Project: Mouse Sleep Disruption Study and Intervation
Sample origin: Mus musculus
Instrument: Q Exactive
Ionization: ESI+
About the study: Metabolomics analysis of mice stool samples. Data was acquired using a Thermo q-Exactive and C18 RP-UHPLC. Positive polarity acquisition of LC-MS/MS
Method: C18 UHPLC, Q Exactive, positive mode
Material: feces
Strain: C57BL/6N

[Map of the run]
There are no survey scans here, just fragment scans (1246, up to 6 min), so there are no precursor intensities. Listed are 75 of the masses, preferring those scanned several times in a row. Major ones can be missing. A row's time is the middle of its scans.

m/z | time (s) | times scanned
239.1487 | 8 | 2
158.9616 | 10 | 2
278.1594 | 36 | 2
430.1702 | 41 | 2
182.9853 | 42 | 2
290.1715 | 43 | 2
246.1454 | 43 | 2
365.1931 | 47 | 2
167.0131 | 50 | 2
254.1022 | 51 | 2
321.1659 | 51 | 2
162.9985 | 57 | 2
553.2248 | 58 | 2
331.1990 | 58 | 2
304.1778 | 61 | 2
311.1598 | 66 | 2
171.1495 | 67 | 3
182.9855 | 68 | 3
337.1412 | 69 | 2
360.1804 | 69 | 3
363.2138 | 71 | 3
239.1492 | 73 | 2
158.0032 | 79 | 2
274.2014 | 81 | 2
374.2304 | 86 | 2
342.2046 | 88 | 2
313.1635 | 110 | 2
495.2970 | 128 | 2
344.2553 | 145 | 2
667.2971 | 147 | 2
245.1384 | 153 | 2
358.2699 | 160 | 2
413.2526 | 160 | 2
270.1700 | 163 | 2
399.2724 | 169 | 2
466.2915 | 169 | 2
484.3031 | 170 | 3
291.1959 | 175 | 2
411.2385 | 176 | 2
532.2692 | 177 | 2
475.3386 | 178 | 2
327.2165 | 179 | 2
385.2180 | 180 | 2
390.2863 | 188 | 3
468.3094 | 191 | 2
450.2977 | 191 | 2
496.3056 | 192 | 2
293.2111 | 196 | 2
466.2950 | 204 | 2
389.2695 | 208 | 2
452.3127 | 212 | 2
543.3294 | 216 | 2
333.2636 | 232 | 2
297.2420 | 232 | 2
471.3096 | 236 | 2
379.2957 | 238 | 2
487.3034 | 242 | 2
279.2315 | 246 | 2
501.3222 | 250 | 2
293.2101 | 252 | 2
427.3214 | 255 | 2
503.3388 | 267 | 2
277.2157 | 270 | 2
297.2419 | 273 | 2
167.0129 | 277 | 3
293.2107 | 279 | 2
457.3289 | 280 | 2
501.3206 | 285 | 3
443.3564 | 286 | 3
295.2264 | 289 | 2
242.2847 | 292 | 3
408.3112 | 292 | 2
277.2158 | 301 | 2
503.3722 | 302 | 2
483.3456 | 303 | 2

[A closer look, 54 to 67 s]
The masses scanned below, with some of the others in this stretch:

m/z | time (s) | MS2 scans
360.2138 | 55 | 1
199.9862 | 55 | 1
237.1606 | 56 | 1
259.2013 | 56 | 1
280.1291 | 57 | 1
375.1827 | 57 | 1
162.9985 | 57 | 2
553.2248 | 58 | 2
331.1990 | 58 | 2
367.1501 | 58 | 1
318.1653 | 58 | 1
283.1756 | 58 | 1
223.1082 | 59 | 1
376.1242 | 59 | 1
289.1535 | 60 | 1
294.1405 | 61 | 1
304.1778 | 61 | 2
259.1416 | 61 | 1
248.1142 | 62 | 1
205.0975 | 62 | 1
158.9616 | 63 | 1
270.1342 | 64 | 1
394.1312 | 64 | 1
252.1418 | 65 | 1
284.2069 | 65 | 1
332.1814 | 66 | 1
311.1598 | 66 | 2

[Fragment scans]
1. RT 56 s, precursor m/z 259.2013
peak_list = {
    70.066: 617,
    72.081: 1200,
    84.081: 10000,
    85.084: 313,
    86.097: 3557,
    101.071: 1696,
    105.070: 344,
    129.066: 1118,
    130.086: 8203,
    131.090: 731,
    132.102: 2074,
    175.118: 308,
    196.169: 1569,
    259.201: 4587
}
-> Ion C13H27N2O3+, likely [M+H]+ of C13H26N2O3; structure open. Class: Carboxylic acids and derivatives.
Peak assignments: 70.066 C4H8N+ | 72.081 C4H10N+ | 84.081 C5H10N+ | 86.097 C5H12N+ | 101.071 C4H9N2O+ | 129.066 C5H9N2O2+ | 130.086 C6H12NO2+ | 132.102 C6H14NO2+ | 196.169 C12H22NO+ loss of CH5NO2 | 259.201 C13H27N2O3+ precursor

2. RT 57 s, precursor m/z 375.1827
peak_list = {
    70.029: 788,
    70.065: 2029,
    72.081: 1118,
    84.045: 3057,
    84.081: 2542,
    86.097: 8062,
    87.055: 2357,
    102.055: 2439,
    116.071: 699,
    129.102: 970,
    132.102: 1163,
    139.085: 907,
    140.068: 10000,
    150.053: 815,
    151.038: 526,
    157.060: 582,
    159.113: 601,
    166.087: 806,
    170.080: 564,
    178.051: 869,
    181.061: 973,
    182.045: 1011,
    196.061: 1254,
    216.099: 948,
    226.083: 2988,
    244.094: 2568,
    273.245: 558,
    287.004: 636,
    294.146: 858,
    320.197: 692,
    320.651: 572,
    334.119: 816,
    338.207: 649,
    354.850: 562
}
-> Fragments with one fitting formula: 157.060 C6H9N2O3+, 116.071 C5H10NO2+, 102.055 C4H8NO2+, 87.055 C3H7N2O+, 86.097 C5H12N+, 84.081 C5H10N+, 84.045 C4H6NO+, 72.081 C4H10N+, 70.065 C4H8N+, 70.029 C3H4NO+. No formula scored well. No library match.

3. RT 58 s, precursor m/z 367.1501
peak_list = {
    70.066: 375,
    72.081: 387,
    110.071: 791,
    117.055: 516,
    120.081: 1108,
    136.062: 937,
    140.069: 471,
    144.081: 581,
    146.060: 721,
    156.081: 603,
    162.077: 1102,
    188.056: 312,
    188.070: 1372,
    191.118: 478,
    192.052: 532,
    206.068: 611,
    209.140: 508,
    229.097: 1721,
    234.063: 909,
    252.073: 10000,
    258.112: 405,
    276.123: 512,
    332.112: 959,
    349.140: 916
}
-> [M+H]+ of C17H22N2O7; a weak lead is 1-beta-D-Glucopyranosyl-L-tryptophan, NC(Cc1cn(C2OC(CO)C(O)C(O)C2O)c2ccccc12)C(=O)O or something close to it.
Peak assignments: 117.055 C5H9O3+ | 120.081 C8H10N+ | 144.081 C10H10N+ | 146.060 C9H8NO+ | 156.081 C11H10N+ | 162.077 C6H12NO4+ | 188.070 C11H10NO2+ | 191.118 C11H15N2O+ | 192.052 C6H10NO6+ | 206.068 C7H12NO6+ | 229.097 C13H13N2O2+ | 252.073 C11H12N2O5+• | 258.112 C15H16NO3+ | 276.123 C15H18NO4+ loss of C2H5NO3 | 332.112 C17H18NO6+ loss of H2O + NH3 | 349.140 C17H21N2O6+ loss of H2O
Chance of each structure for C17H22N2O7 [M+H]+: 1-beta-D-Glucopyranosyl-L-tryptophan, NC(Cc1cn(C2OC(CO)C(O)C(O)C2O)c2ccccc12)C(=O)O 16% | Tryptophan 2-C-mannoside, NC(Cc1c(C2OC(CO)C(O)C(O)C2O)[nH]c2ccccc12)C(=O)O 11% | none of these 73%

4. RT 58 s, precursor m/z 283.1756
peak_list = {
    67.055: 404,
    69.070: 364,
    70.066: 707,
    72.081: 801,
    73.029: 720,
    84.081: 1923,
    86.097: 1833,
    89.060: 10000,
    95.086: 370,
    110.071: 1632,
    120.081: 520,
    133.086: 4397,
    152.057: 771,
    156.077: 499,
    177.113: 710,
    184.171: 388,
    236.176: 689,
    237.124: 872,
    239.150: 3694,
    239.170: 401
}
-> Fragments with one fitting formula: 120.081 C8H10N+, 89.060 C4H9O2+, 86.097 C5H12N+, 84.081 C5H10N+, 73.029 C3H5O2+, 72.081 C4H10N+, 70.066 C4H8N+. No formula scored well. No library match.

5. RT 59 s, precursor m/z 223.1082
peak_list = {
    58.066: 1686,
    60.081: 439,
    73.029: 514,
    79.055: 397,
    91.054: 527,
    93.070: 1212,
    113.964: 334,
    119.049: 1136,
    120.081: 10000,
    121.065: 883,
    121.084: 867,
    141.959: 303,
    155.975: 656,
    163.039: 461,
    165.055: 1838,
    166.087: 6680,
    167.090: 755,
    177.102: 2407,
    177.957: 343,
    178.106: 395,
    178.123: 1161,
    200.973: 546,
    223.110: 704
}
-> Ion C11H15N2O3+, likely [M+H]+ of C11H14N2O3; structure open.
Peak assignments: 58.066 C3H8N+ | 60.081 C3H10N+ | 73.029 C3H5O2+ | 91.054 C7H7+ | 93.070 C7H9+ | 119.049 C8H7O+ | 120.081 C8H10N+ | 121.065 C8H9O+ | 163.039 C9H7O3+ loss of C2H8N2 | 165.055 C9H9O3+ loss of C2H6N2 | 166.087 C9H12NO2+ loss of C2H3NO | 177.102 C10H13N2O+ loss of CH2O2 | 223.110 C11H15N2O3+ precursor
Chance of each structure for C11H14N2O3 [M+H]+: Glycyl-phenylalanine, NCC(=O)NC(Cc1ccccc1)C(=O)O 11% | none of these 89%

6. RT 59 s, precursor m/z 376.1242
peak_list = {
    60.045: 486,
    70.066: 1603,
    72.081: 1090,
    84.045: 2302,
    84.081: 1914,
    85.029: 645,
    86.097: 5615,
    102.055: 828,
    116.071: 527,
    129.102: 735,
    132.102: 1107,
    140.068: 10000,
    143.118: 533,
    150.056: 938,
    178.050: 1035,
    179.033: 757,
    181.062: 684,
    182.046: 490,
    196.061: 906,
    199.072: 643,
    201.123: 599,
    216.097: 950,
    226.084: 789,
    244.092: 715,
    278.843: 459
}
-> Ion C15H22NO10+, likely [M+H]+ of C15H21NO10; structure open. A better scan would help confirm this.
Peak assignments: 60.045 C2H6NO+ | 70.066 C4H8N+ | 72.081 C4H10N+ | 84.045 C4H6NO+ | 84.081 C5H10N+ | 85.029 C4H5O2+ | 86.097 C5H12N+ | 102.055 C4H8NO2+ | 116.071 C5H10NO2+ | 132.102 C6H14NO2+ | 150.056 C8H8NO2+ | 178.050 C9H8NO3+ | 179.033 C9H7O4+ | 182.046 C8H8NO4+ | 196.061 C9H10NO4+
Chance of each structure: CC(=O)NC1C(O)CC(O)(C(=O)O)OC1C(OC(C)=O)C(O)COC(C)=O as [M+H-H2O]+ 5% | CC(=O)NC1C(OC(C)=O)CC2(O)OC1C(C(O)COC(C)=O)OC2=O as [M+H]+ 5% | CC(=O)NC1C(O)C=C(C(=O)O)OC1C(OC(C)=O)C(O)COC(C)=O as [M+H]+ (in silico) 3% | none of these 87%

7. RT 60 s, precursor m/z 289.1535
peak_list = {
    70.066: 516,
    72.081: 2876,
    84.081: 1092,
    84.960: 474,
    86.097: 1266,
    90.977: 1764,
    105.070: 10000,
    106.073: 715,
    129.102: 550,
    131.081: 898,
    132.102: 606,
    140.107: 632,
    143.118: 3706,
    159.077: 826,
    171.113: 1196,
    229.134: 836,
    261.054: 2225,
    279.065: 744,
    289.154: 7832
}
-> Best ion formula, uncertain: C16H21N2O3+. A better scan would help confirm this.
Peak assignments: 70.066 C4H8N+ | 72.081 C4H10N+ | 84.081 C5H10N+ | 86.097 C5H12N+ | 105.070 C8H9+ | 129.102 C6H13N2O+ | 131.081 C5H11N2O2+ | 132.102 C6H14NO2+ | 140.107 C8H14NO+ | 143.118 C7H15N2O+ | 159.077 C6H11N2O3+ | 171.113 C8H15N2O2+ | 229.134 C14H17N2O+ loss of C2H4O2 | 289.154 C16H21N2O3+ precursor

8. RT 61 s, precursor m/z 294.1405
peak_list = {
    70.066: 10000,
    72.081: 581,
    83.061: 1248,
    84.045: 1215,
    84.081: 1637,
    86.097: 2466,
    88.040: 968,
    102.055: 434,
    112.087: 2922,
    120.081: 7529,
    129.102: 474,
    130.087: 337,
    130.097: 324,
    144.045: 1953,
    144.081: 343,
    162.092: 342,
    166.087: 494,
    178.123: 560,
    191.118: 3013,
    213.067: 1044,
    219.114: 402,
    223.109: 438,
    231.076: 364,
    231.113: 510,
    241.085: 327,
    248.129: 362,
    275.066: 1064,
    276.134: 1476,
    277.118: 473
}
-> Fragments with one fitting formula: 88.040 C3H6NO2+, 86.097 C5H12N+, 84.081 C5H10N+, 84.045 C4H6NO+, 83.061 C4H7N2+, 72.081 C4H10N+, 70.066 C4H8N+. No formula scored well. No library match.

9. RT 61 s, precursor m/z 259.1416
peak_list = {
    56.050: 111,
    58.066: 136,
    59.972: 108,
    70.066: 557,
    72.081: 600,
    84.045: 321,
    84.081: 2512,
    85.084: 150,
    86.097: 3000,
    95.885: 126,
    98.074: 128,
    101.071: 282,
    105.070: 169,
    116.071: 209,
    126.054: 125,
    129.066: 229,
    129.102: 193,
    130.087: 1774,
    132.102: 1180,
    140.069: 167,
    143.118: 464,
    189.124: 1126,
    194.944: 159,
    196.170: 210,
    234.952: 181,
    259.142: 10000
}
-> [M+Na]+ of C13H20N2O2; best candidate, uncertain: N-(4-aminobutyl)-3-(4-hydroxyphenyl)propanimidic acid, NCCCCNC(=O)CCc1ccc(O)cc1. Another ion of the same compound would help confirm this.
Peak assignments: 58.066 C3H8N+ | 70.066 C4H8N+ | 72.081 C4H10N+ | 84.045 C4H6NO+ | 84.081 C5H10N+ | 86.097 C5H12N+ | 101.071 C4H9N2O+ | 105.070 C8H9+ | 116.071 C5H10NO2+ | 126.054 C6H8NO2+ | 129.066 C5H9N2O2+ | 129.102 C6H13N2O+ | 130.087 C6H12NO2+ | 132.102 C6H14NO2+ | 140.069 C5H11NNaO2+ | 143.118 C7H15N2O+ | 189.124 C11H18NaO+ loss of C2H2N2O | 259.142 C13H20N2NaO2+ precursor

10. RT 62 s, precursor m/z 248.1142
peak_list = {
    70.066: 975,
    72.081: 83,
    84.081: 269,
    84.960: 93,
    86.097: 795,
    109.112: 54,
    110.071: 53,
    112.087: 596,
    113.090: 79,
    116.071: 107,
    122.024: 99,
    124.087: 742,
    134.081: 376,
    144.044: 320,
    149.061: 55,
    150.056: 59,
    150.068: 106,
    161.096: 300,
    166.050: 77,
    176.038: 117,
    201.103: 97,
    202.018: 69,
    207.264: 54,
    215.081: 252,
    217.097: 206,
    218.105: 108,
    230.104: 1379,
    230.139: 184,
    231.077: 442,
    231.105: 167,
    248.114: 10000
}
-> Best ion formula, uncertain: C11H14N5O2+. A better scan would help confirm this.
Peak assignments: 70.066 C4H8N+ | 72.081 C4H10N+ | 84.081 C5H10N+ | 112.087 C5H10N3+ | 116.071 C5H10NO2+ | 122.024 C6H4NO2+ | 124.087 C6H10N3+ | 144.044 C9H6NO+ | 150.056 C8H8NO2+ loss of C3H6N4 | 215.081 C10H9N5O+• | 217.097 C10H11N5O+• | 218.105 C10H12N5O+ loss of CH2O | 230.104 C11H12N5O+ loss of H2O | 248.114 C11H14N5O2+ precursor

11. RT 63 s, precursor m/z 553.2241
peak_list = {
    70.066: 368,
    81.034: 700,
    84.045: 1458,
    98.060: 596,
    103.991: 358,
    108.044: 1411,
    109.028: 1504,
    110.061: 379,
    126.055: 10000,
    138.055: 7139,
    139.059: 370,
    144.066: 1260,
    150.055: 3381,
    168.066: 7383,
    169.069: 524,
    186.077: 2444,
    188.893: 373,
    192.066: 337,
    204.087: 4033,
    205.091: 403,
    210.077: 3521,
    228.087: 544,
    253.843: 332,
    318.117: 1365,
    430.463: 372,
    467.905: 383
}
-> Ion C22H37N2O14+, likely [M+H]+ of C22H36N2O14; structure open. Class: Organooxygen compounds.
Peak assignments: 81.034 C5H5O+ | 84.045 C4H6NO+ | 98.060 C5H8NO+ | 108.044 C6H6NO+ | 109.028 C6H5O2+ | 126.055 C6H8NO2+ | 138.055 C7H8NO2+ | 144.066 C6H10NO3+ | 150.055 C8H8NO2+ | 168.066 C8H10NO3+ | 186.077 C8H12NO4+ | 204.087 C8H14NO5+ | 210.077 C10H12NO4+ | 228.087 C10H14NO5+ | 318.117 C13H20NO8+
Chance of each structure for C22H36N2O14 [M+H]+: COC(=O)C(C)OC1C(NC(C)=O)C(O)OC(COC(C)=O)C1OC1OC(CO)C(O)C(O)C1NC(C)=O (in silico) 15% | none of these 85%

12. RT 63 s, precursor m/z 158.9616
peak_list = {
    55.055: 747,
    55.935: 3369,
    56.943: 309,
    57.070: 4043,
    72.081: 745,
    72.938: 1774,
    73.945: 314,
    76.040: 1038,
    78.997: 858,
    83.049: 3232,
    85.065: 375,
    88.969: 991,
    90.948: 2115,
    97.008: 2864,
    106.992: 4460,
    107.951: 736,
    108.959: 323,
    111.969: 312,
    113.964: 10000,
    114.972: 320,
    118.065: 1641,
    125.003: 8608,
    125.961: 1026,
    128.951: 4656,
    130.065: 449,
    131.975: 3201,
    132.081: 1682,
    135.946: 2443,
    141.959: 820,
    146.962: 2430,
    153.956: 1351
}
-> Reads as salt cluster ion.

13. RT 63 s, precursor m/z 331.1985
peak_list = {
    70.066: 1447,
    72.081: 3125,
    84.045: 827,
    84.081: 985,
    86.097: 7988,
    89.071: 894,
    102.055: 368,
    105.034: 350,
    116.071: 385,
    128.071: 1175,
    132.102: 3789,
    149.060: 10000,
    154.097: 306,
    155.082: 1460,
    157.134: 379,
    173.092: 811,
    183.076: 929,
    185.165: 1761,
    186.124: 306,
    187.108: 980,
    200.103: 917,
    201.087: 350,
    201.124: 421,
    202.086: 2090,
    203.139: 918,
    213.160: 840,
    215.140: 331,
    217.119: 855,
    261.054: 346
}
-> Ion C14H27N4O5+, likely [M+H]+ of C14H26N4O5; structure open.
Peak assignments: 70.066 C4H8N+ | 72.081 C4H10N+ | 84.045 C4H6NO+ | 84.081 C5H10N+ | 86.097 C5H12N+ | 89.071 C3H9N2O+ | 128.071 C6H10NO2+ | 132.102 C6H14NO2+ | 149.060 C9H9O2+ | 155.082 C7H11N2O2+ | 173.092 C7H13N2O3+ | 183.076 C8H11N2O3+ | 185.165 C10H21N2O+ | 187.108 C8H15N2O3+ | 200.103 C8H14N3O3+ | 201.124 C9H17N2O3+ | 202.086 C12H12NO2+ | 203.139 C9H19N2O3+ | 213.160 C11H21N2O2+ | 217.119 C9H17N2O4+
Chance of each structure for C14H26N4O5 [M+H]+: Gln-Ala-Ile, CCC(C)C(NC(=O)C(C)NC(=O)C(N)CCC(N)=O)C(=O)O 6% | Gln-Ala-Leu, CC(C)CC(NC(=O)C(C)NC(=O)C(N)CCC(N)=O)C(=O)O 5% | none of these 89%

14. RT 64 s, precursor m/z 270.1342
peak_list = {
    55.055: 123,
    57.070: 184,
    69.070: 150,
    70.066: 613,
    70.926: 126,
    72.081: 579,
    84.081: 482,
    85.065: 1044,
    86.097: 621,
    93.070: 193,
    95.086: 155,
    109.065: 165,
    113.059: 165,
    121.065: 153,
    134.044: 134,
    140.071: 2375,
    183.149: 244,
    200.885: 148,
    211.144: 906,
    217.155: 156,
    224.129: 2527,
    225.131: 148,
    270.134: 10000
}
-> Ion C13H20NO5+, likely [M+H]+ of C13H19NO5; structure open. A better scan would help confirm this.
Peak assignments: 55.055 C4H7+ | 57.070 C4H9+ | 69.070 C5H9+ | 70.066 C4H8N+ | 72.081 C4H10N+ | 84.081 C5H10N+ | 85.065 C5H9O+ | 86.097 C5H12N+ | 93.070 C7H9+ | 95.086 C7H11+ | 109.065 C7H9O+ | 113.059 C6H9O2+ | 121.065 C8H9O+ | 134.044 C4H8NO4+ | 140.071 C7H10NO2+ | 224.129 C12H18NO3+ loss of CH2O2 | 270.134 C13H20NO5+ precursor

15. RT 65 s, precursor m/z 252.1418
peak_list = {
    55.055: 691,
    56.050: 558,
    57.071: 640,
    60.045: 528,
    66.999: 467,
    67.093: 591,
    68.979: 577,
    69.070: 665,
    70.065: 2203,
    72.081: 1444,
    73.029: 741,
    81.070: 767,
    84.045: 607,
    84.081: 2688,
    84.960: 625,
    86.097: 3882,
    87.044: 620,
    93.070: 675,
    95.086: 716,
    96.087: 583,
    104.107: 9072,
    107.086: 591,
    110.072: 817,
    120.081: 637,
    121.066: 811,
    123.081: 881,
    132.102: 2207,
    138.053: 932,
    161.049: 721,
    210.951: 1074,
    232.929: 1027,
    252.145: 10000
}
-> Fragments with one fitting formula: 123.081 C8H11O+, 121.066 C8H9O+, 120.081 C8H10N+, 107.086 C8H11+, 95.086 C7H11+, 93.070 C7H9+, 86.097 C5H12N+, 84.081 C5H10N+, 84.045 C4H6NO+, 81.070 C6H9+, 72.081 C4H10N+, 70.065 C4H8N+, 69.070 C5H9+, 60.045 C2H6NO+, 57.071 C4H9+, 56.050 C3H6N+, 55.055 C4H7+. Candidate ion formulas, none certain: C14H22NOS+, score 0.27. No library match.

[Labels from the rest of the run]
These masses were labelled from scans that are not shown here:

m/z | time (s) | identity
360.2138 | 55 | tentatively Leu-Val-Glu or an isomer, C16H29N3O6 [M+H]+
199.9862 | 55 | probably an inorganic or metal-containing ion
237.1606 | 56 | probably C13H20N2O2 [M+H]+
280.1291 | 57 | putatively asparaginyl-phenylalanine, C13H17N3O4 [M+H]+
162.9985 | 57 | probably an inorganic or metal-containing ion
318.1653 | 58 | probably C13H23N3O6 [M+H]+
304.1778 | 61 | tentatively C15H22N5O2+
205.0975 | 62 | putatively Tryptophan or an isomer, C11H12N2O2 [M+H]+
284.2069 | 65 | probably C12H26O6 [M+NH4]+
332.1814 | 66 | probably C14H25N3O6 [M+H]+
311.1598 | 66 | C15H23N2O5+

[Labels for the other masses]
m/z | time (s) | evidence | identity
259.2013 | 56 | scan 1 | probably C13H26N2O3 [M+H]+
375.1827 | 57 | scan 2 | unknown
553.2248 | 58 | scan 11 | probably C22H36N2O14 [M+H]+
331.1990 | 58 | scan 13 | probably C14H26N4O5 [M+H]+
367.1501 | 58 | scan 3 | tentatively 1-beta-D-Glucopyranosyl-L-tryptophan or an isomer, C17H22N2O7 [M+H]+
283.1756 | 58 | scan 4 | unknown
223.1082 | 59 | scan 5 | probably C11H14N2O3 [M+H]+
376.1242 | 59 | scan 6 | probably C15H21NO10 [M+H]+
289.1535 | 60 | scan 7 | tentatively C16H21N2O3+
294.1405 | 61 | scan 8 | unknown
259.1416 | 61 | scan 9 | tentatively N-(4-aminobutyl)-3-(4-hydroxyphenyl)propanimidic acid, C13H20N2O2 [M+Na]+
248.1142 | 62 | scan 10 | tentatively C11H14N5O2+
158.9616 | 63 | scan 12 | probably a salt cluster ion
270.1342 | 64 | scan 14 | probably C13H19NO5 [M+H]+
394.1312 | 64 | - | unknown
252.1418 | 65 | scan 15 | unknown